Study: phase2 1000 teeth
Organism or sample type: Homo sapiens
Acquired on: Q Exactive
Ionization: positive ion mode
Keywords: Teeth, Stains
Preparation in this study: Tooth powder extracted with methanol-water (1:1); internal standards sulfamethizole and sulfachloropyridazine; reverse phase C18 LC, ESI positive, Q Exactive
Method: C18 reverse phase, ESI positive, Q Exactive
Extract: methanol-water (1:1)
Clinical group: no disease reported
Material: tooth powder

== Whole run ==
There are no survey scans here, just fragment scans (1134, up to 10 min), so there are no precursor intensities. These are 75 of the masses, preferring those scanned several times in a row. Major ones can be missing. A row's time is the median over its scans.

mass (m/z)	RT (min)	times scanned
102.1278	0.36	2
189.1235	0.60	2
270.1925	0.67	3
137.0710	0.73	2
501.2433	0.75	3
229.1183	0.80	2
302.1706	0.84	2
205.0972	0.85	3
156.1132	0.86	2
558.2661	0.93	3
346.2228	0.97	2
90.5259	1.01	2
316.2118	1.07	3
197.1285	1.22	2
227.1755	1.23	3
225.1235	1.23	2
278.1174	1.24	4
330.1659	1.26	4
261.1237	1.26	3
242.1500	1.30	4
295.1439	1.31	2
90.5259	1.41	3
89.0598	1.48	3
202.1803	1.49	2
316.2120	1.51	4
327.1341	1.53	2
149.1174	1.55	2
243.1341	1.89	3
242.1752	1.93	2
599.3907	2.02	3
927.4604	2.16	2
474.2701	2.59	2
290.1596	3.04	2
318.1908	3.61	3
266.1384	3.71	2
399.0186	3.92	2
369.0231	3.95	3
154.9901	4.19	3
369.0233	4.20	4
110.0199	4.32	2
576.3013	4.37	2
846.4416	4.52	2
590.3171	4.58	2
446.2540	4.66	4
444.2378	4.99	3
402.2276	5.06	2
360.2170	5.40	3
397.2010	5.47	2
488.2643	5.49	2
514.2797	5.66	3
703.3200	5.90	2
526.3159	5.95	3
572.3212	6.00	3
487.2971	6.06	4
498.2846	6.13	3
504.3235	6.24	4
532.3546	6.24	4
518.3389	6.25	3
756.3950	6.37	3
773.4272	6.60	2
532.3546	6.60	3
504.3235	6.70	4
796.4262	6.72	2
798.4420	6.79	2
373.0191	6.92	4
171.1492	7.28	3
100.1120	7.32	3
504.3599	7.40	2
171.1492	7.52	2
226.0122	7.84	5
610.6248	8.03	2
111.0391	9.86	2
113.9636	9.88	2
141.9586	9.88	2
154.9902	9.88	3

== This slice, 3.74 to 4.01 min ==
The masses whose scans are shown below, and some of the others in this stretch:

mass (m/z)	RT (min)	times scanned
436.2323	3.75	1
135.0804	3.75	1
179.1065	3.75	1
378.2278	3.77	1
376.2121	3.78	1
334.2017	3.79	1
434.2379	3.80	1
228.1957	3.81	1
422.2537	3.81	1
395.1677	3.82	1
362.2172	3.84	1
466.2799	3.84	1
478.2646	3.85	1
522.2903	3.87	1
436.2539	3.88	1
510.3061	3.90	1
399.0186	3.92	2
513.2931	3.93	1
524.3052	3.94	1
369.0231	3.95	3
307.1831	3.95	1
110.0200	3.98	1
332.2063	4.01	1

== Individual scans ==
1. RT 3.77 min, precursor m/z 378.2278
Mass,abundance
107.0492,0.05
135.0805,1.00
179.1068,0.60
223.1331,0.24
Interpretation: Likely CC(C)(c1ccc(OCCO)cc1)c1ccc(OCCOCCO)cc1 (C21H28O5, [M+NH4]+). (p = 0.81). Likely class: Benzene and substituted derivatives.
Ranked candidates for C21H28O5 [M+NH4]+: CC(C)(c1ccc(OCCO)cc1)c1ccc(OCCOCCO)cc1 (0.81); something else (0.19)
Fragment ions: 107.0492 = C7H7O+; 135.0805 = C9H11O+; 179.1068 = C11H15O2+ from *C(C)(C)c1ccc(OCCO)cc1; 223.1331 = C13H19O3+ from *C(C)(C)c1ccc(OCCOCCO)cc1

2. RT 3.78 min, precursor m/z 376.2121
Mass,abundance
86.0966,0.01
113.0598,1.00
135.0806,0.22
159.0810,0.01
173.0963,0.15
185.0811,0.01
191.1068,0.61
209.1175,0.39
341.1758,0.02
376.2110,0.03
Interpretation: The ion is C21H30NO5+. (p = 1.00). Likely class: Benzene and substituted derivatives.
Fragment ions: 113.0598 = C6H9O2+; 135.0806 = C9H11O+; 173.0963 = C12H13O+; 191.1068 = C12H15O2+; 209.1175 = C12H17O3+; 376.2110 = C21H30NO5+ (precursor)

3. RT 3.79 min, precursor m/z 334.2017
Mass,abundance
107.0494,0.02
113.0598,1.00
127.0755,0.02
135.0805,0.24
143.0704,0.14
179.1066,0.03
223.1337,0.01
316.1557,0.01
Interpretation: The ion is C19H28NO4+. (p = 1.00). Likely class: Benzene and substituted derivatives.
Fragment ions: 113.0598 = C6H9O2+; 135.0805 = C9H11O+; 143.0704 = C7H11O3+

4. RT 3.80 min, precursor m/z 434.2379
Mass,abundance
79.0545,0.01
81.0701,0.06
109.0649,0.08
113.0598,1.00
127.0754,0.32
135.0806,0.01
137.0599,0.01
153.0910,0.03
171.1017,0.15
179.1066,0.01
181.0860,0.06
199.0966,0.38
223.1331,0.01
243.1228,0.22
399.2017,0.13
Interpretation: Likely formula C20H32O9 ([M+NH4]+, ion C20H36NO9+). (p = 0.93). Likely class: Carboxylic acids and derivatives.
Fragment ions: 81.0701 = C6H9+; 109.0649 = C7H9O+; 113.0598 = C6H9O2+; 127.0754 = C7H11O2+; 171.1017 = C9H15O3+; 181.0860 = C10H13O3+; 199.0966 = C10H15O4+; 243.1228 = C12H19O5+; 399.2017 = C20H31O8+ loss of H2O + NH3

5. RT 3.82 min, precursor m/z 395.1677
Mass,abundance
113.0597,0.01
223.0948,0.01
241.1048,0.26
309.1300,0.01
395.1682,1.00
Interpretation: Likely formula C18H28O8 ([M+Na]+, ion C18H28NaO8+). (p = 0.97).
Ranked candidates for C18H28O8 [M+Na]+: C=C(C)C(=O)OCCOCCOCCOC(=O)C1CCCCC1C(=O)O (in silico) (0.12); C=C(C)C(=O)OC(O)(OC(=O)C(=C)C)C(C)(C)C1OCC(C)(CO)CO1 (0.03); something else (0.85)
Fragment ions: 241.1048 = C10H18NaO5+; 395.1682 = C18H28NaO8+ (precursor)

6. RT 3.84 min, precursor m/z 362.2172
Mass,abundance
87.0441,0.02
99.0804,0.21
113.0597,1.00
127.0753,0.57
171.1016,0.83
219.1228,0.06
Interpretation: The ion is C17H32NO7+. (p = 1.00).
Fragment ions: 99.0804 = C6H11O+; 113.0597 = C6H9O2+; 127.0753 = C7H11O2+; 171.1016 = C9H15O3+; 219.1228 = C10H19O5+

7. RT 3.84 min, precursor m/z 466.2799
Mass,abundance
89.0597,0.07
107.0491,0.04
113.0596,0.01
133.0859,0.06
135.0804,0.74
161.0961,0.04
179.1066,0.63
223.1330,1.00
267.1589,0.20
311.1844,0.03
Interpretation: Likely formula C25H36O7 ([M+NH4]+, ion C25H40NO7+). (p = 0.99). Likely class: Benzene and substituted derivatives.
Ranked candidates for C25H36O7 [M+NH4]+: CC(C)(c1ccc(OCCOCCO)cc1)c1ccc(OCCOCCOCCO)cc1 (in silico) (0.21); something else (0.79)
Fragment ions: 107.0491 = C7H7O+; 135.0804 = C9H11O+; 161.0961 = C11H13O+; 179.1066 = C11H15O2+; 223.1330 = C13H19O3+; 267.1589 = C15H23O4+

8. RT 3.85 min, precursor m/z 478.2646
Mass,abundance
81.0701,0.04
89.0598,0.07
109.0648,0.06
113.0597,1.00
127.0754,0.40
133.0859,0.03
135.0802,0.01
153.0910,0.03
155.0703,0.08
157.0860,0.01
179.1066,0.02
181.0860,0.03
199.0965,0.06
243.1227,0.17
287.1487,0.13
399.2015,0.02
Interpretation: Best formula C22H36O10 as [M+NH4]+; not identified further.
Fragment ions: 81.0701 = C6H9+; 89.0598 = C4H9O2+; 109.0648 = C7H9O+; 113.0597 = C6H9O2+; 127.0754 = C7H11O2+; 155.0703 = C8H11O3+; 199.0965 = C10H15O4+; 243.1227 = C12H19O5+; 287.1487 = C14H23O6+

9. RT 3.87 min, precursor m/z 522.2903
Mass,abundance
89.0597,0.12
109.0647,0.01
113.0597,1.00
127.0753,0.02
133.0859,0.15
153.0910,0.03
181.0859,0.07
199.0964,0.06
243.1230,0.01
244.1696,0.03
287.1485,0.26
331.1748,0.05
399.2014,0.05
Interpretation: Likely formula C24H40O11 ([M+NH4]+, ion C24H44NO11+). (p = 0.87). Likely class: Carboxylic acids and derivatives.
Fragment ions: 89.0597 = C4H9O2+; 113.0597 = C6H9O2+; 133.0859 = C6H13O3+; 181.0859 = C10H13O3+; 199.0964 = C10H15O4+; 287.1485 = C14H23O6+; 331.1748 = C16H27O7+

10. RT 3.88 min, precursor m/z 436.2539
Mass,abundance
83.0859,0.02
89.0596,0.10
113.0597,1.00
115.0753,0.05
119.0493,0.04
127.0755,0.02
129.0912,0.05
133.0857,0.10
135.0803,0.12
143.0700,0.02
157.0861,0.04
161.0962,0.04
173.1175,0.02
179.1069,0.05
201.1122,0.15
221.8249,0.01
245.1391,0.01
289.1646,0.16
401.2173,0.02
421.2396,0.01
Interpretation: Likely formula C20H34O9 ([M+NH4]+, ion C20H38NO9+). (p = 0.90).
Ranked candidates for C20H34O9 [M+NH4]+: C=C(C)C(=O)OCCOCCOCCOCCOCCOCCOC(=O)C(=C)C (0.15); something else (0.85)
Fragment ions: 89.0596 = C4H9O2+; 113.0597 = C6H9O2+; 115.0753 = C6H11O2+; 129.0912 = C7H13O2+; 133.0857 = C6H13O3+; 135.0803 = C9H11O+; 161.0962 = C11H13O+; 179.1069 = C11H15O2+; 201.1122 = C10H17O4+; 289.1646 = C14H25O6+

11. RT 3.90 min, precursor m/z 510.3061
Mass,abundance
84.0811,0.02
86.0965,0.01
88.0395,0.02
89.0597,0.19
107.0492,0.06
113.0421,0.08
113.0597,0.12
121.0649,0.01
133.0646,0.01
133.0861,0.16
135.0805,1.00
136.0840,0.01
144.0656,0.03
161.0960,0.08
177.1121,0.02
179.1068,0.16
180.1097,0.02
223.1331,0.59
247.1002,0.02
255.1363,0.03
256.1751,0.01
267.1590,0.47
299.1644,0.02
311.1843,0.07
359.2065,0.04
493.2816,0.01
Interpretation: Likely formula C27H40O8 ([M+NH4]+, ion C27H44NO8+). (p = 0.97). Likely class: Benzene and substituted derivatives.
Ranked candidates for C27H40O8 [M+NH4]+: CC(C)(c1ccc(OCCOCCOCCO)cc1)c1ccc(OCCOCCOCCO)cc1 (0.25); CC(C)(c1ccc(OCCOCCO)cc1)c1ccc(OCCOCCOCCOCCO)cc1 (in silico) (0.08); CCC(c1ccc(OCCOCCOCCO)cc1)c1ccc(OCCOCCOCCO)cc1 (0.04); something else (0.63)
Fragment ions: 107.0492 = C7H7O+; 113.0597 = C6H9O2+; 135.0805 = C9H11O+; 161.0960 = C11H13O+; 179.1068 = C11H15O2+; 223.1331 = C13H19O3+; 267.1590 = C15H23O4+; 311.1843 = C17H27O5+

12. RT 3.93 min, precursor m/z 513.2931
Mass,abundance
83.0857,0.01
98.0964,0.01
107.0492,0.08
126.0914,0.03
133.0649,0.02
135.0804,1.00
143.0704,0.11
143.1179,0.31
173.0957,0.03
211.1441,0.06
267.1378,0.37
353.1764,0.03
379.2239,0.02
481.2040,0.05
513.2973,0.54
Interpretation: Likely formula C29H40N2O6 ([M+H]+, ion C29H41N2O6+). (p = 0.76). Likely class: Benzene and substituted derivatives.
Fragment ions: 107.0492 = C7H7O+; 135.0804 = C9H11O+; 143.0704 = C7H11O3+; 143.1179 = C7H15N2O+; 211.1441 = C11H19N2O2+; 267.1378 = C18H19O2+; 513.2973 = C29H41N2O6+ (precursor)

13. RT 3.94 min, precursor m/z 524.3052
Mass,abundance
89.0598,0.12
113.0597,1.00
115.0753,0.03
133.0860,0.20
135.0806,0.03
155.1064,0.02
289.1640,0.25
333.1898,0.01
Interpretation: Tentative formulas, best first: C24H46NO11+ 0.79. The first would be C24H42O11 as [M+NH4]+. Assuming C24H46NO11+: fragments: 289.1640 C14H25O6+, 133.0860 C6H13O3+, 113.0597 C6H9O2+, 89.0598 C4H9O2+.

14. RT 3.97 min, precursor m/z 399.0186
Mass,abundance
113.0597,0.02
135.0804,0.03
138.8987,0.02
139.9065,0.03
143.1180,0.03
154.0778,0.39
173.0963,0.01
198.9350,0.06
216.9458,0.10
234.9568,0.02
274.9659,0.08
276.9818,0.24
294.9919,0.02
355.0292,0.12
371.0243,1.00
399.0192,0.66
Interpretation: Precursor loses CO to 371.0243, CO2 to 355.0292. Tentative formulas, best first: C15H16BrN2O6+ 0.21.

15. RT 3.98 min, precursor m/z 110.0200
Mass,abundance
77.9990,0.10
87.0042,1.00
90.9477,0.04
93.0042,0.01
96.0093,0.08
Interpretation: Likely inorganic or metal-containing ion. A better scan would help confirm this. (p = 0.90)

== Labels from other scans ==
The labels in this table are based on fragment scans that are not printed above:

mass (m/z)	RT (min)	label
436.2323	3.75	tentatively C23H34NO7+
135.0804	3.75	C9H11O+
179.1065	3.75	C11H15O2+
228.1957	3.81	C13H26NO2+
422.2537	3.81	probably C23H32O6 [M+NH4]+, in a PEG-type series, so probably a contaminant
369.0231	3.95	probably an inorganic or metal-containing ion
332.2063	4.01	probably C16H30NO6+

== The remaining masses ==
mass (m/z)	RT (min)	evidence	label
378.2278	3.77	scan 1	likely CC(C)(c1ccc(OCCO)cc1)c1ccc(OCCOCCO)cc1, C21H28O5 [M+NH4]+, usually a lab contaminant
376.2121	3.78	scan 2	C21H30NO5+
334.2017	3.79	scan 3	C19H28NO4+, in a PEG-type series, so probably a contaminant
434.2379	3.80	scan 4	probably C20H32O9 [M+NH4]+
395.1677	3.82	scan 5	probably C18H28O8 [M+Na]+
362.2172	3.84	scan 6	C17H32NO7+
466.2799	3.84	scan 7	probably C25H36O7 [M+NH4]+, in a PEG-type series, so probably a contaminant
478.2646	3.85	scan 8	probably C22H36O10 [M+NH4]+
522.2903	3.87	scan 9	probably C24H40O11 [M+NH4]+
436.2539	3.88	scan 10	probably C20H34O9 [M+NH4]+
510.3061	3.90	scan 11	probably C27H40O8 [M+NH4]+, in a PEG-type series, so probably a contaminant
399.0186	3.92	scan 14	unknown
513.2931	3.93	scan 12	probably C29H40N2O6 [M+H]+
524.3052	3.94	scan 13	unknown
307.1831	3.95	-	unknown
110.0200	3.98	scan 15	probably an inorganic or metal-containing ion